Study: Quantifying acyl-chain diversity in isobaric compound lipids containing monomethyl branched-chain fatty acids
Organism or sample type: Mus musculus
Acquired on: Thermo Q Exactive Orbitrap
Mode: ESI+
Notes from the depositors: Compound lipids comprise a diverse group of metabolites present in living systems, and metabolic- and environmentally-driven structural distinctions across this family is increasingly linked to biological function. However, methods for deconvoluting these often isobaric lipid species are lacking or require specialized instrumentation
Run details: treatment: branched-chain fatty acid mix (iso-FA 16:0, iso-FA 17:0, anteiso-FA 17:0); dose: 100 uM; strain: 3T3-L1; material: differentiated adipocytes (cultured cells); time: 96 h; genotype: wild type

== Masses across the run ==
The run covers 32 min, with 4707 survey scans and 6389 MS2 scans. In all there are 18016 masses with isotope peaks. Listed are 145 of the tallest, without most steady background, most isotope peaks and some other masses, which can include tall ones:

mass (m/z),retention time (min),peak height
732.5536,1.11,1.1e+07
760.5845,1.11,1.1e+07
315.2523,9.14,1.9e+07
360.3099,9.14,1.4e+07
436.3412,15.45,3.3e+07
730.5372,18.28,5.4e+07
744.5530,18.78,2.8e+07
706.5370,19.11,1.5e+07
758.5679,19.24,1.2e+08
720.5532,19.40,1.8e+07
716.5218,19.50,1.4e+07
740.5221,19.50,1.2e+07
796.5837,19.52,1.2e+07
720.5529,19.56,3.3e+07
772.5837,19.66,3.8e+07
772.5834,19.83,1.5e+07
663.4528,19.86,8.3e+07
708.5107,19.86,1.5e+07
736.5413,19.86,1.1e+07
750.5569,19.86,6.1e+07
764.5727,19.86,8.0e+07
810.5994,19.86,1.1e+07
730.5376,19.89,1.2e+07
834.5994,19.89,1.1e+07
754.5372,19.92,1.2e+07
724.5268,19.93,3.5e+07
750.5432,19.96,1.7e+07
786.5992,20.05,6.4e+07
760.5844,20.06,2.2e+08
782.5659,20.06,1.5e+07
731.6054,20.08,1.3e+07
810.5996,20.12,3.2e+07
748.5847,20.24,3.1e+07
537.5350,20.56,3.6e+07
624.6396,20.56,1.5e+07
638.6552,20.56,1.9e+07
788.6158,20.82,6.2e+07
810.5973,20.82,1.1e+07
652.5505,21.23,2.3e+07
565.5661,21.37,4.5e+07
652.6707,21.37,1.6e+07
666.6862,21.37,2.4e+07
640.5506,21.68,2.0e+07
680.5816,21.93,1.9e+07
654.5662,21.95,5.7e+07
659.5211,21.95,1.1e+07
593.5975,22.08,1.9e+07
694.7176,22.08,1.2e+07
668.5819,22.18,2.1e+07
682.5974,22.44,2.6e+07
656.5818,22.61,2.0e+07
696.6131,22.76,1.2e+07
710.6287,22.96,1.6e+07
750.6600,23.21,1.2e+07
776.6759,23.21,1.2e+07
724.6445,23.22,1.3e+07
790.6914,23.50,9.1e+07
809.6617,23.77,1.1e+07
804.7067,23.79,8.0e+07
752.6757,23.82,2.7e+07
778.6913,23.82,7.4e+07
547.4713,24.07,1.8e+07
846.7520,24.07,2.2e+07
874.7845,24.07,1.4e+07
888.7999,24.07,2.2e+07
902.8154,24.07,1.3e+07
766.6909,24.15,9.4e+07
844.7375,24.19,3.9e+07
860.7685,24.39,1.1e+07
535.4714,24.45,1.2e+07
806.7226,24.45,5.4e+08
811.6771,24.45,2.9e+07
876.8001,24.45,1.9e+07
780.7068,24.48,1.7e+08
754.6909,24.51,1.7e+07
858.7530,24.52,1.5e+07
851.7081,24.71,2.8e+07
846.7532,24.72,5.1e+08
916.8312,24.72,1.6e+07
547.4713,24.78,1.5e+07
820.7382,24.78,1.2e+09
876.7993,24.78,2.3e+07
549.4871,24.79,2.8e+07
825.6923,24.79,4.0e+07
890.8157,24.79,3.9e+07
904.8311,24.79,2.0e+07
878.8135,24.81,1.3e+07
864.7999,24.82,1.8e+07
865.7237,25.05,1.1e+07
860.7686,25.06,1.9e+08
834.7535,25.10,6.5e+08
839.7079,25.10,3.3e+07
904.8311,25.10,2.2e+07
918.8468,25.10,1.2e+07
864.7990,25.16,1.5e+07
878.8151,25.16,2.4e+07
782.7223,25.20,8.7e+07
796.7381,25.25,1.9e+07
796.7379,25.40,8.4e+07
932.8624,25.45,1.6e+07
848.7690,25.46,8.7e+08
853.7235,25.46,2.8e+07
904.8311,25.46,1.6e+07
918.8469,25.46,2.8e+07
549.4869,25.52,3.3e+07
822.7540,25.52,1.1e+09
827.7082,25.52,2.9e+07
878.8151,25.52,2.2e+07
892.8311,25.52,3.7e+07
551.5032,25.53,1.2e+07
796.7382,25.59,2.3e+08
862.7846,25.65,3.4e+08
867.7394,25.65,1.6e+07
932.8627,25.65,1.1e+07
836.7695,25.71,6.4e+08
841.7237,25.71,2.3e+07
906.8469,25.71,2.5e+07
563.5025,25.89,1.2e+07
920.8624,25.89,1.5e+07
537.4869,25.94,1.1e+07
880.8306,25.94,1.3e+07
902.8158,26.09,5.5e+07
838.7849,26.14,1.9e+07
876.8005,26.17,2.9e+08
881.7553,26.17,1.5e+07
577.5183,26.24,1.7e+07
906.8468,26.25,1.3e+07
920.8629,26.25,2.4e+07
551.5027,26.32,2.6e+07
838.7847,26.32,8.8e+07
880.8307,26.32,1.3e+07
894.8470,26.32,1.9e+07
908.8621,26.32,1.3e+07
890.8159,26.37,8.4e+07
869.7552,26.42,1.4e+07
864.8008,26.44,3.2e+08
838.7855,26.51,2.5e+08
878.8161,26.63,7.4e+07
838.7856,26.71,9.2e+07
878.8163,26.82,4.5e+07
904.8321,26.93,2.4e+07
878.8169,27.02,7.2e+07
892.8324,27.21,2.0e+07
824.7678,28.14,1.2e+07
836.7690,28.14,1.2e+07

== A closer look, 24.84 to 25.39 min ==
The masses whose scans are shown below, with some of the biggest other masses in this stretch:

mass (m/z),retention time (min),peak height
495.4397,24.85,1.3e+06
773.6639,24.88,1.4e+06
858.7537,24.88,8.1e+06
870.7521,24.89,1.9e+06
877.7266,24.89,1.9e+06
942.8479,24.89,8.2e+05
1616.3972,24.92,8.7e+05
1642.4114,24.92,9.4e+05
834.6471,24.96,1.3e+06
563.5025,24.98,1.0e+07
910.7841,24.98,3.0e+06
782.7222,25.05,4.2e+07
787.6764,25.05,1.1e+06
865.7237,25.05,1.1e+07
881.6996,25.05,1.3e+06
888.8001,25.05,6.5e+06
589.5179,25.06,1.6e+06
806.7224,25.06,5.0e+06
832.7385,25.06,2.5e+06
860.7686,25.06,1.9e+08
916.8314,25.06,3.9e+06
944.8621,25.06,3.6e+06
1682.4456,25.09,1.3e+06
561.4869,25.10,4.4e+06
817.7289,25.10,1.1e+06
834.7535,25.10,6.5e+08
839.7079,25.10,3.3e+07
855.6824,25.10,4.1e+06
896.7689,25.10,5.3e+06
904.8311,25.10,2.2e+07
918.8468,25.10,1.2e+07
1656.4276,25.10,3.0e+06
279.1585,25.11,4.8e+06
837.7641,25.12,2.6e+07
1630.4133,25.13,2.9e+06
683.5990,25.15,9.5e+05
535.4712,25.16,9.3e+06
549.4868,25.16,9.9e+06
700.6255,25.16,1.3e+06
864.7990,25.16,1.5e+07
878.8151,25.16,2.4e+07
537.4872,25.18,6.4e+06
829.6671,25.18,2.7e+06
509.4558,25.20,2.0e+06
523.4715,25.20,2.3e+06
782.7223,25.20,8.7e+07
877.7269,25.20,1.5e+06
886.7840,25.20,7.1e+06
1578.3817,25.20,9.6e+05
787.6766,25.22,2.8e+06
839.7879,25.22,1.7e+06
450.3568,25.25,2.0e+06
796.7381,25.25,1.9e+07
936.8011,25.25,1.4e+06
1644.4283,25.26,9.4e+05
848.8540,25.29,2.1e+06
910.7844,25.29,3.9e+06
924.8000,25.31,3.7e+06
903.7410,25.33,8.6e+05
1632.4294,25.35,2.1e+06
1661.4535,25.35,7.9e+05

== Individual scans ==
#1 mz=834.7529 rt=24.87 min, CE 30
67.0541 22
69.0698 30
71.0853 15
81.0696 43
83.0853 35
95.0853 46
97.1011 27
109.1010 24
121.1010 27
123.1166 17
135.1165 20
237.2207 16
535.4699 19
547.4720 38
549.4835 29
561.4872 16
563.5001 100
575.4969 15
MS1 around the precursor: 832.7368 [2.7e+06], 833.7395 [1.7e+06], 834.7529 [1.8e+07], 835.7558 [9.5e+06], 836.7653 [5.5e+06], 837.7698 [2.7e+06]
Lipid: TG 49:2 (C52H96O6, [M+NH4]+).
Annotated peaks: 67.0541: C5H7+ | 69.0698: C5H9+ | 71.0853: C5H11+ | 81.0696: C6H9+ | 83.0853: C6H11+ | 95.0853: C7H11+ | 97.1011: C7H13+ | 109.1010: C8H13+ | 121.1010: C9H13+ | 123.1166: C9H15+ | 135.1165: C10H15+ | 237.2207: C16H29O+ | 535.4699: C34H63O4+ | 547.4720: C35H63O4+ | 561.4872: C36H65O4+

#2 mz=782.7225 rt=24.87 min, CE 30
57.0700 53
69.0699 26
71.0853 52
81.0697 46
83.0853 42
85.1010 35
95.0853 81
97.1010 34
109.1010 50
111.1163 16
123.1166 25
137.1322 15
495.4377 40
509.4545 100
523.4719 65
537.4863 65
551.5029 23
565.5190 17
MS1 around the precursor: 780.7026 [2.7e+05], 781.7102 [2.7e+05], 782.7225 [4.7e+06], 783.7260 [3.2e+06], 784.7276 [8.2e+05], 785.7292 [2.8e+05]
[M+NH4]+ of TG 45:0, C48H92O6 (rule-based lipid annotation).
Annotated peaks: 57.0700: C4H9+ | 69.0699: C5H9+ | 71.0853: C5H11+ | 81.0697: C6H9+ | 83.0853: C6H11+ | 85.1010: C6H13+ | 95.0853: C7H11+ | 97.1010: C7H13+ | 109.1010: C8H13+ | 111.1163: C8H15+ | 123.1166: C9H15+ | 137.1322: C10H17+ | 509.4545: C32H61O4+ | 523.4719: C33H63O4+ | 537.4863: C34H65O4+ | 551.5029: C35H67O4+ | 565.5190: C36H69O4+

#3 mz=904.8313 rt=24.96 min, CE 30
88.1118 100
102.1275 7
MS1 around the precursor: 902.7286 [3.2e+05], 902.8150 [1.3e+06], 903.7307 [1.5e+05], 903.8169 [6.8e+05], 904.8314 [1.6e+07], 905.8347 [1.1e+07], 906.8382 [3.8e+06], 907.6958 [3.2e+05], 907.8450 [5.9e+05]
Ion formula probably C57H110NO6+. Likely class: Glycerolipids.

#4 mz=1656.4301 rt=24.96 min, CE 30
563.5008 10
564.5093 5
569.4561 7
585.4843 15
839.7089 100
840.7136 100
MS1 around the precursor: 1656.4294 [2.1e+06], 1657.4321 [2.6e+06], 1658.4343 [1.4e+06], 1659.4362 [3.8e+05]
Elutes with scan 1, and together they fit one molecule, C52H96O6, as [M+NH4]+ there and [2M+Na]+ here. That would make the ion C104H192NaO12+.

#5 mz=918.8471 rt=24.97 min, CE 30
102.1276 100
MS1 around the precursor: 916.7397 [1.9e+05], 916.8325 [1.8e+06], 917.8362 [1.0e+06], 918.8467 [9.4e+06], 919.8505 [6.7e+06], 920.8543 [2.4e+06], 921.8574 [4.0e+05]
Ion formula probably C58H112NO6+. Likely class: Glycerolipids.

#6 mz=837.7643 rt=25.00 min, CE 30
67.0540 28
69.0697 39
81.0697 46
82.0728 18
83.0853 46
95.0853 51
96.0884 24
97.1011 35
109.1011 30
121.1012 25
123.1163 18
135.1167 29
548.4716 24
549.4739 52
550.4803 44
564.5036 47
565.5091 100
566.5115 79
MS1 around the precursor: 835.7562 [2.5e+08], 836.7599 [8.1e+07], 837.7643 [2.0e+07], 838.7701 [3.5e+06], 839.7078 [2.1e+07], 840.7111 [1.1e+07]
The ion is C51H101N2O6+. Another ion of the same compound would help confirm this.
Annotated peaks: 67.0540: C5H7+ | 69.0697: C5H9+ | 81.0697: C6H9+ | 83.0853: C6H11+ | 95.0853: C7H11+ | 97.1011: C7H13+ | 109.1011: C8H13+ | 121.1012: C9H13+ | 123.1163: C9H15+ | 135.1167: C10H15+ | 549.4739: C34H63NO4+• | 550.4803: C34H64NO4+ | 566.5115: C35H68NO4+

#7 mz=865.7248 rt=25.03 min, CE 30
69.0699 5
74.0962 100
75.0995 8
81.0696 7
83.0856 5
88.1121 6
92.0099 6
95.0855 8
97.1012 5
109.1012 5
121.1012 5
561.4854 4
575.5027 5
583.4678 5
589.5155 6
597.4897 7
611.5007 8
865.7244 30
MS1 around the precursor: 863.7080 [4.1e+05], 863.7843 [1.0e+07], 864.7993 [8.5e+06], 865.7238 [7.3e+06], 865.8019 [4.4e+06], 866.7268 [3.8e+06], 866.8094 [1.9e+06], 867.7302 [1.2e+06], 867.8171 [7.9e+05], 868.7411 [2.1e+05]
Ion formula probably C54H98NaO6+. Some main peaks are unassigned, so the spectrum may be mixed.

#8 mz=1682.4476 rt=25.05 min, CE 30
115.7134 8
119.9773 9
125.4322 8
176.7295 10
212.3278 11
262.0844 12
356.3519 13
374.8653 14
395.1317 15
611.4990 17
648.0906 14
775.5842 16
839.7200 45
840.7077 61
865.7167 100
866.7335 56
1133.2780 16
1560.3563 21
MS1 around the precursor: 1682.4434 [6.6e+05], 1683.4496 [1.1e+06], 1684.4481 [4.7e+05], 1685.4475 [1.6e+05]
Ion formula probably C108H193O12+. Another ion of the same compound would help confirm this. Some main peaks are unassigned, so the spectrum may be mixed.

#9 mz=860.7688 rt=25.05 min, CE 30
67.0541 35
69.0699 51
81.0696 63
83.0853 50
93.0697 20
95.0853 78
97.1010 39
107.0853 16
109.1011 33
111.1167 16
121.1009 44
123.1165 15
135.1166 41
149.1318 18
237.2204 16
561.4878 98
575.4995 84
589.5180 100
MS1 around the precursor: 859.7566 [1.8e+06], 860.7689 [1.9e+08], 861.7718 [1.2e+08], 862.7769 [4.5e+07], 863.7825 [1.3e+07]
Elutes with scan 7, and together they fit one molecule, C54H98O6, as [M+Na]+ there and [M+NH4]+ here. triacylglycerol; TG 51:3; C54H98O6; [M+NH4]+.
Annotated peaks: 67.0541: C5H7+ | 69.0699: C5H9+ | 81.0696: C6H9+ | 83.0853: C6H11+ | 93.0697: C7H9+ | 95.0853: C7H11+ | 97.1010: C7H13+ | 107.0853: C8H11+ | 109.1011: C8H13+ | 111.1167: C8H15+ | 121.1009: C9H13+ | 123.1165: C9H15+ | 135.1166: C10H15+ | 149.1318: C11H17+ | 237.2204: C16H29O+ | 561.4878: C36H65O4+ | 589.5180: C38H69O4+

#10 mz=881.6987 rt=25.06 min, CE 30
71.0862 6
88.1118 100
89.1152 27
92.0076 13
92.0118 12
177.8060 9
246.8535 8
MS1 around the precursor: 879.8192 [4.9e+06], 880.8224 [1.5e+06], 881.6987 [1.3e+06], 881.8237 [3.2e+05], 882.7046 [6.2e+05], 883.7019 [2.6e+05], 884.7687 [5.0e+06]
Comes out with scan 9, and together they fit one molecule, C54H98O6, as [M+NH4]+ there and [M+K]+ here. That would make the ion C54H98KO6+.

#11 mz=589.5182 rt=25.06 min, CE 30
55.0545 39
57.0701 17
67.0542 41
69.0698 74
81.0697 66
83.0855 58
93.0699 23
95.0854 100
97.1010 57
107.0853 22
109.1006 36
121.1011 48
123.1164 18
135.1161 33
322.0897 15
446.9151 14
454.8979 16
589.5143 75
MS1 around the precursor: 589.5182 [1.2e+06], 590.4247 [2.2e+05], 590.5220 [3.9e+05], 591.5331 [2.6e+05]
Comes out with scan 9, which has this ion among its fragments, so it may be a piece formed before the scan. From this scan alone: The ion is C38H69O4+. Likely class: Glycerolipids.
Annotated peaks: 55.0545: C4H7+ | 57.0701: C4H9+ | 67.0542: C5H7+ | 69.0698: C5H9+ | 81.0697: C6H9+ | 83.0855: C6H11+ | 93.0699: C7H9+ | 95.0854: C7H11+ | 97.1010: C7H13+ | 107.0853: C8H11+ | 109.1006: C8H13+ | 121.1011: C9H13+ | 123.1164: C9H15+ | 135.1161: C10H15+ | 589.5143: precursor

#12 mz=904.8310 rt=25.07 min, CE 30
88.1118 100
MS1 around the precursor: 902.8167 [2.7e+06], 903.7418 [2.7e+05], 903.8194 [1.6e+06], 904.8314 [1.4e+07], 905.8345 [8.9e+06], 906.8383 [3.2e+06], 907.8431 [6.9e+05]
Ion formula probably C57H110NO6+. Likely class: Glycerolipids.

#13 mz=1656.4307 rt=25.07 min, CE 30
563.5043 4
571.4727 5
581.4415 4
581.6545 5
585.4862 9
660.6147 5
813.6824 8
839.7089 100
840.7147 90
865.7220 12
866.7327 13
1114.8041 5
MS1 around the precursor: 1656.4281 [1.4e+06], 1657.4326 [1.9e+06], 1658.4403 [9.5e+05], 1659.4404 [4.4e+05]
This mass peaks at the same time as that of scan 1, and the two masses fit one molecule, C52H96O6, as [M+NH4]+ there and [2M+Na]+ here. That would make the ion C104H192NaO12+.

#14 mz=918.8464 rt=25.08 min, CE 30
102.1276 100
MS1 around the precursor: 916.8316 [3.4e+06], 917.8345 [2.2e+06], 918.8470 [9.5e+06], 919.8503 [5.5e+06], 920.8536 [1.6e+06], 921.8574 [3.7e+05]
Ion formula probably C58H112NO6+. Likely class: Glycerolipids.

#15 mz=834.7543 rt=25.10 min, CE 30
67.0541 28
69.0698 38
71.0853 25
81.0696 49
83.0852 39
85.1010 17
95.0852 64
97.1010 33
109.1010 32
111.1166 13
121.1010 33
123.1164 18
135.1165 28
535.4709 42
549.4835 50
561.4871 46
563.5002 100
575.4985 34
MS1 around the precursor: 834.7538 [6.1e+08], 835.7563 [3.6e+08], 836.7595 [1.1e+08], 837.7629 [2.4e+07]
Lipid: TG 49:2 (C52H96O6, [M+NH4]+). Only the total of carbons and double bonds is known.
Annotated peaks: 67.0541: C5H7+ | 69.0698: C5H9+ | 71.0853: C5H11+ | 81.0696: C6H9+ | 83.0852: C6H11+ | 85.1010: C6H13+ | 95.0852: C7H11+ | 97.1010: C7H13+ | 109.1010: C8H13+ | 111.1166: C8H15+ | 121.1010: C9H13+ | 123.1164: C9H15+ | 135.1165: C10H15+ | 535.4709: C34H63O4+ | 561.4871: C36H65O4+

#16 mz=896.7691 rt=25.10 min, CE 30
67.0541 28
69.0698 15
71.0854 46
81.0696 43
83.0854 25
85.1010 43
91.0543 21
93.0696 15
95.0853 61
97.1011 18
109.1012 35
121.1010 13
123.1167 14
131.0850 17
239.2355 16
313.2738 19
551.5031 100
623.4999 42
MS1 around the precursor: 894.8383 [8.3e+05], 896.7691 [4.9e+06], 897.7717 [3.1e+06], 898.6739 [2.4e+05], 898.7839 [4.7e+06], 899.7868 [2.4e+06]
triacylglycerol; TG 54:6; C57H98O6; [M+NH4]+.
Annotated peaks: 67.0541: C5H7+ | 69.0698: C5H9+ | 71.0854: C5H11+ | 81.0696: C6H9+ | 83.0854: C6H11+ | 85.1010: C6H13+ | 91.0543: C7H7+ | 93.0696: C7H9+ | 95.0853: C7H11+ | 97.1011: C7H13+ | 109.1012: C8H13+ | 121.1010: C9H13+ | 123.1167: C9H15+ | 131.0850: C10H11+ | 239.2355: C16H31O+ | 313.2738: C19H37O3+ | 551.5031: C35H67O4+

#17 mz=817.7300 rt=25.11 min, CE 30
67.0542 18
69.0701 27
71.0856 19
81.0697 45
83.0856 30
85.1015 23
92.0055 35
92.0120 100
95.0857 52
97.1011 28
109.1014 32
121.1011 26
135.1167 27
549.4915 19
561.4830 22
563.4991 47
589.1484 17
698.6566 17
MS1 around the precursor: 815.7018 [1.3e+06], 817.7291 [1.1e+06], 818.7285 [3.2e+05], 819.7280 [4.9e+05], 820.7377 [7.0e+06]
This mass peaks at the same time as that of scan 1, and together they fit one molecule, C52H96O6, as [M+NH4]+ there and [M+H]+ here. So this ion is probably C52H97O6+.
Annotated peaks: 67.0542: C5H7+ | 69.0701: C5H9+ | 71.0856: C5H11+ | 81.0697: C6H9+ | 83.0856: C6H11+ | 85.1015: C6H13+ | 95.0857: C7H11+ | 97.1011: C7H13+ | 109.1014: C8H13+ | 121.1011: C9H13+ | 135.1167: C10H15+ | 698.6566: C47H86O3+•

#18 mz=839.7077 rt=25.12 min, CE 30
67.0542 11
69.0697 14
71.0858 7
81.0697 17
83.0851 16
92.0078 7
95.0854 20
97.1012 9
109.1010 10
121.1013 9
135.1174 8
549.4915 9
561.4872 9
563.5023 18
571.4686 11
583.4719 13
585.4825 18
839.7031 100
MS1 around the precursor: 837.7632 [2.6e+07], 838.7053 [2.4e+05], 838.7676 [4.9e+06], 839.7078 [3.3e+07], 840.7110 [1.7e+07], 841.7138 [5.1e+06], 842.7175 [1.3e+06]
This mass peaks at the same time as that of scan 1, and together they fit one molecule, C52H96O6, as [M+NH4]+ there and [M+Na]+ here. The ion is then C52H96NaO6+.
Annotated peaks: 67.0542: C5H7+ | 69.0697: C5H9+ | 71.0858: C5H11+ | 81.0697: C6H9+ | 83.0851: C6H11+ | 95.0854: C7H11+ | 97.1012: C7H13+ | 109.1010: C8H13+ | 121.1013: C9H13+ | 135.1174: C10H15+ | 561.4872: C36H65O4+ | 563.5023: C36H67O4+ | 571.4686: C35H64NaO4+ | 585.4825: C36H66NaO4+ | 839.7031: precursor

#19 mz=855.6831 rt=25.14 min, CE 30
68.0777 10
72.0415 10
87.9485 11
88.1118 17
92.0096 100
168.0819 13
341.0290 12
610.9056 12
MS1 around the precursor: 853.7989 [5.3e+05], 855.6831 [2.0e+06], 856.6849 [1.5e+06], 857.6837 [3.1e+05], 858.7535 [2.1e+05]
This mass peaks at the same time as that of scan 1, and the two masses fit one molecule, C52H96O6, as [M+NH4]+ there and [M+K]+ here. So this ion is probably C52H96KO6+.

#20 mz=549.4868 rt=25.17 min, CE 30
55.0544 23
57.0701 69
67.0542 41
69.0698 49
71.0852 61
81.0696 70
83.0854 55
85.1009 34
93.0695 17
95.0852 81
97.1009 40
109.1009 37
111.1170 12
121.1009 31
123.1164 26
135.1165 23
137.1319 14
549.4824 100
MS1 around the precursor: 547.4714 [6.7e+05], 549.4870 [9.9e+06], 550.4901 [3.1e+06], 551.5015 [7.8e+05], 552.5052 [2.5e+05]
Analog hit: DG 34:1 | [M+H-H2O]+ | delta -28.0313 | -C2H4. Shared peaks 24, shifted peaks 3. Ion formula C35H65O4+.
Annotated peaks: 55.0544: C4H7+ | 57.0701: C4H9+ | 67.0542: C5H7+ | 69.0698: C5H9+ | 71.0852: C5H11+ | 81.0696: C6H9+ | 83.0854: C6H11+ | 85.1009: C6H13+ | 93.0695: C7H9+ | 95.0852: C7H11+ | 97.1009: C7H13+ | 109.1009: C8H13+ | 111.1170: C8H15+ | 121.1009: C9H13+ | 123.1164: C9H15+ | 135.1165: C10H15+ | 137.1319: C10H17+ | 549.4824: precursor

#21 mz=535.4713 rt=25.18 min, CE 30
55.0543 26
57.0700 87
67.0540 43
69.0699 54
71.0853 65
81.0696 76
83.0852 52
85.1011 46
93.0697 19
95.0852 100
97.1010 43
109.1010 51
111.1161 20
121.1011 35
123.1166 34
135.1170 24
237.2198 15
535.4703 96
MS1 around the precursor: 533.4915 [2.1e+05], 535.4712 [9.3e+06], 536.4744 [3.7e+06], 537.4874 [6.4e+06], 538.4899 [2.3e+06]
This mass peaks at the same time as that of scan 1, whose fragments include this mass, so it may be a piece broken off in the ion source. Without that clue: The ion is C34H63O4+. Likely class: Glycerolipids.
Annotated peaks: 55.0543: C4H7+ | 57.0700: C4H9+ | 67.0540: C5H7+ | 69.0699: C5H9+ | 71.0853: C5H11+ | 81.0696: C6H9+ | 83.0852: C6H11+ | 85.1011: C6H13+ | 93.0697: C7H9+ | 95.0852: C7H11+ | 97.1010: C7H13+ | 109.1010: C8H13+ | 111.1161: C8H15+ | 121.1011: C9H13+ | 123.1166: C9H15+ | 135.1170: C10H15+ | 237.2198: C16H29O+ | 535.4703: precursor

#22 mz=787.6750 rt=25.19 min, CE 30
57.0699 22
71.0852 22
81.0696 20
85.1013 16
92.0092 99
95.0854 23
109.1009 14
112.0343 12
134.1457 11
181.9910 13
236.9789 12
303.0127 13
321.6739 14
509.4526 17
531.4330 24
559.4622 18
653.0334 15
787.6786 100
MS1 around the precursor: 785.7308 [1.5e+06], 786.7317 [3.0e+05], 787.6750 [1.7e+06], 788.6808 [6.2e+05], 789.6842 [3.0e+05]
The ion is C48H92NaO6+. Another ion of the same compound would help confirm this.

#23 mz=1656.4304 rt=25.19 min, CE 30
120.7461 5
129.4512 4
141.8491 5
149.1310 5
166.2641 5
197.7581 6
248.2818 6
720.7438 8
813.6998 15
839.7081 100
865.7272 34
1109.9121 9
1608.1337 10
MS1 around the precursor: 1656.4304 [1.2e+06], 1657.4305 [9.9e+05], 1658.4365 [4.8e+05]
This mass peaks at the same time as that of scan 1, and the two masses fit one molecule, C52H96O6, as [M+NH4]+ there and [2M+Na]+ here. That would make the ion C104H192NaO12+.

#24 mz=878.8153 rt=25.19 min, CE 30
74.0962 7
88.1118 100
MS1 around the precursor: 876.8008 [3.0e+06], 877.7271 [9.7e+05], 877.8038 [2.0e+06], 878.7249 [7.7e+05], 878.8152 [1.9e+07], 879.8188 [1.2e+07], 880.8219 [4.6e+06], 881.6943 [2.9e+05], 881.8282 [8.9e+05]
Ion formula probably C55H108NO6+. This scan alone may not settle the call.

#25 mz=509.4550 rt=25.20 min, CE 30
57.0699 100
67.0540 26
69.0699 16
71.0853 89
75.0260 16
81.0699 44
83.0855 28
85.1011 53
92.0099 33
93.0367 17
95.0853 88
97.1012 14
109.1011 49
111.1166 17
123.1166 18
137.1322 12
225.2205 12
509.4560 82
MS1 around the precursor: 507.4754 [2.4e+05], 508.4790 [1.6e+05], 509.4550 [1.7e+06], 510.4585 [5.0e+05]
Ion formula probably C32H61O4+.
Annotated peaks: 57.0699: C4H9+ | 67.0540: C5H7+ | 69.0699: C5H9+ | 71.0853: C5H11+ | 81.0699: C6H9+ | 83.0855: C6H11+ | 85.1011: C6H13+ | 95.0853: C7H11+ | 97.1012: C7H13+ | 109.1011: C8H13+ | 111.1166: C8H15+ | 123.1166: C9H15+ | 137.1322: C10H17+ | 225.2205: C15H29O+ | 509.4560: precursor

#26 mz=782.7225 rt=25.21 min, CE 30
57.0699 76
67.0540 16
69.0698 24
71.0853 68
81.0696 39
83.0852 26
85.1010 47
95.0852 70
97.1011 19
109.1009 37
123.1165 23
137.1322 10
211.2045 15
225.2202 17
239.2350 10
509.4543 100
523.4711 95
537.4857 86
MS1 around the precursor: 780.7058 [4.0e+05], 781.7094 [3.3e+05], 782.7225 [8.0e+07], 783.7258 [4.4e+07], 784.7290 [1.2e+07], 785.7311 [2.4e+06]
Level 3: TG 45:0 | C48H92O6 | [M+NH4]+.
Annotated peaks: 57.0699: C4H9+ | 67.0540: C5H7+ | 69.0698: C5H9+ | 71.0853: C5H11+ | 81.0696: C6H9+ | 83.0852: C6H11+ | 85.1010: C6H13+ | 95.0852: C7H11+ | 97.1011: C7H13+ | 109.1009: C8H13+ | 123.1165: C9H15+ | 137.1322: C10H17+ | 211.2045: C14H27O+ | 225.2202: C15H29O+ | 509.4543: C32H61O4+ | 523.4711: C33H63O4+ | 537.4857: C34H65O4+

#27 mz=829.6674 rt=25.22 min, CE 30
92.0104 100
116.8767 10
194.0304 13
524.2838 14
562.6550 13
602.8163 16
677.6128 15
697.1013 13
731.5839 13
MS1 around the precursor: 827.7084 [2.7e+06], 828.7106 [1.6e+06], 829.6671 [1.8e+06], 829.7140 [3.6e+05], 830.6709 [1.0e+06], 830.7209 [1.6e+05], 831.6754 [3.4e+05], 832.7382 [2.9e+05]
Ion formula probably C50H94KO6+. Another ion of the same compound would help confirm this.

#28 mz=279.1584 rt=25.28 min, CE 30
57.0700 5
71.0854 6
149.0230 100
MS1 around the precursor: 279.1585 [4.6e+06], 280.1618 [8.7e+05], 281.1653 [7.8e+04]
[M+H]+ of C16H22O4; best candidate, uncertain: MEHP, CCCCC(CC)COC(=O)c1ccccc1C(=O)O. Likely class: Benzene and substituted derivatives.
Chance of each structure for C16H22O4 [M+H]+: MEHP, CCCCC(CC)COC(=O)c1ccccc1C(=O)O 66% | Octyl hydrogen phthalate, CCCCCCCCOC(=O)c1ccccc1C(=O)O 4% | none of these 30%
Annotated peaks: 57.0700: C4H9+ | 71.0854: C5H11+ | 149.0230: C8H5O3+ loss of C8H18O

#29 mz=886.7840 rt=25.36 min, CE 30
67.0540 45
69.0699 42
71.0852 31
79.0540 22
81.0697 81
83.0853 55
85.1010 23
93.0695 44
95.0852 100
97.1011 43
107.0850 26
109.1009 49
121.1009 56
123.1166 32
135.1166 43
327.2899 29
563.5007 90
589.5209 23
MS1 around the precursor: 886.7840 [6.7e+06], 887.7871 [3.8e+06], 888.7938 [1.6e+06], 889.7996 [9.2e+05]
Ion formula probably C56H104NO6+.
Annotated peaks: 67.0540: C5H7+ | 69.0699: C5H9+ | 71.0852: C5H11+ | 79.0540: C6H7+ | 81.0697: C6H9+ | 83.0853: C6H11+ | 85.1010: C6H13+ | 93.0695: C7H9+ | 95.0852: C7H11+ | 97.1011: C7H13+ | 107.0850: C8H11+ | 109.1009: C8H13+ | 121.1009: C9H13+ | 123.1166: C9H15+ | 135.1166: C10H15+ | 563.5007: C36H67O4+

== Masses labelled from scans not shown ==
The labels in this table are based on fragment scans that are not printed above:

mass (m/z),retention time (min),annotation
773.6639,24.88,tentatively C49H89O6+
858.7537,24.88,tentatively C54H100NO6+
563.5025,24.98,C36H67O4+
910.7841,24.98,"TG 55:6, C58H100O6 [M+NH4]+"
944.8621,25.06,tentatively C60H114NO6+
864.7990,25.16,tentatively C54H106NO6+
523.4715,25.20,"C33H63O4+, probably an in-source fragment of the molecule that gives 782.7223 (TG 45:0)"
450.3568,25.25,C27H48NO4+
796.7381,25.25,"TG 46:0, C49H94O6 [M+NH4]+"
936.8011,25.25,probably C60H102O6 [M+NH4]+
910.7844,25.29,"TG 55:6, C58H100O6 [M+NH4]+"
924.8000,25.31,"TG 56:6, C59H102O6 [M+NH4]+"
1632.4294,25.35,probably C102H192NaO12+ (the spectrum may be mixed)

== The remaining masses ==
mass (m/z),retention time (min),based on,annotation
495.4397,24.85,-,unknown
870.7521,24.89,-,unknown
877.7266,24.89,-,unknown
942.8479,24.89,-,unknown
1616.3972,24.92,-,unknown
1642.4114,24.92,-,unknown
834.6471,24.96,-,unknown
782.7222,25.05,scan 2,"TG 45:0, C48H92O6 [M+NH4]+"
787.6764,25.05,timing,probably [M+Na]+ of the molecule that gives 782.7222 (TG 45:0)
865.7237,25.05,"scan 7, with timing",probably [M+Na]+ of the molecule that gives 860.7686 (TG 51:3)
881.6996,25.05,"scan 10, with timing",probably [M+K]+ of the molecule that gives 860.7686 (TG 51:3)
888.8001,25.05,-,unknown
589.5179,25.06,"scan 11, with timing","C38H69O4+, probably an in-source fragment of the molecule that gives 860.7686 (TG 51:3)"
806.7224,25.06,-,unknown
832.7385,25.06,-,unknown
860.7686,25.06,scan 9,"TG 51:3, C54H98O6 [M+NH4]+"
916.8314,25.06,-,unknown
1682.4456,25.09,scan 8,tentatively C108H193O12+ (the spectrum may be mixed)
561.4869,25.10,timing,probably an in-source fragment of the molecule that gives 834.7535 (TG 49:2)
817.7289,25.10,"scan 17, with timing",probably [M+H]+ of the molecule that gives 834.7535 (TG 49:2)
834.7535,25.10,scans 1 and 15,"TG 49:2, C52H96O6 [M+NH4]+"
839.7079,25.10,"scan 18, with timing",probably [M+Na]+ of the molecule that gives 834.7535 (TG 49:2)
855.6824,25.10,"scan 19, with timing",probably [M+K]+ of the molecule that gives 834.7535 (TG 49:2)
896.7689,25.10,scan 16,"TG 54:6, C57H98O6 [M+NH4]+"
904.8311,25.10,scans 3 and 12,tentatively C57H110NO6+
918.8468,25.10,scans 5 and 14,tentatively C58H112NO6+
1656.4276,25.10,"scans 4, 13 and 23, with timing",probably [2M+Na]+ of the molecule that gives 834.7535 (TG 49:2)
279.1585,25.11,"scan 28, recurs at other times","tentatively MEHP, C16H22O4 [M+H]+, usually a lab contaminant (perhaps background, or a peak's tail)"
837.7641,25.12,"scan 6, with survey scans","probably an isotope peak of 834.7535, and not the ion that its scan alone suggests"
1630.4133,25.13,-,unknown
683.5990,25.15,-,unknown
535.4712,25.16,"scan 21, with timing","C34H63O4+, probably an in-source fragment of the molecule that gives 834.7535 (TG 49:2)"
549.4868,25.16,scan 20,C35H65O4+
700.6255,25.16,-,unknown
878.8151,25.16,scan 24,tentatively C55H108NO6+
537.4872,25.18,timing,probably an in-source fragment of the molecule that gives 782.7223 (TG 45:0)
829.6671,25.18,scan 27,tentatively C50H94KO6+
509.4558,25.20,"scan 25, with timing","C32H61O4+, probably an in-source fragment of the molecule that gives 782.7223 (TG 45:0)"
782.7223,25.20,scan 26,"TG 45:0, C48H92O6 [M+NH4]+"
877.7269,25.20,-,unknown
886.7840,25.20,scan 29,tentatively C56H104NO6+
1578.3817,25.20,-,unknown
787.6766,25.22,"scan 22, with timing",probably [M+Na]+ of the molecule that gives 782.7223 (TG 45:0)
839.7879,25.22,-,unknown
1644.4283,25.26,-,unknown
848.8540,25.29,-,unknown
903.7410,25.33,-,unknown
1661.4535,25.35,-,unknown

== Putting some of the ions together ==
- At 25.05 min, 2 masses probably come from one molecule, TG 45:0 (C48H92O6): 782.7222 [M+NH4]+ and 787.6764 [M+Na]+.
- At 25.06 min, 4 masses probably come from one molecule, TG 51:3 (C54H98O6): 860.7686 [M+NH4]+, 865.7237 [M+Na]+, 881.6996 [M+K]+ and 589.5179 fragment.
- At 25.10 min, 7 masses probably come from one molecule, TG 49:2 (C52H96O6): 834.7535 [M+NH4]+, 817.7289 [M+H]+, 839.7079 [M+Na]+, 855.6824 [M+K]+, 1656.4276 [2M+Na]+, 535.4712 fragment and 561.4869 fragment.
- At 25.20 min, 5 masses probably come from one molecule, TG 45:0 (C48H92O6): 782.7223 [M+NH4]+, 787.6766 [M+Na]+, 509.4558 fragment, 523.4715 fragment and 537.4872 fragment.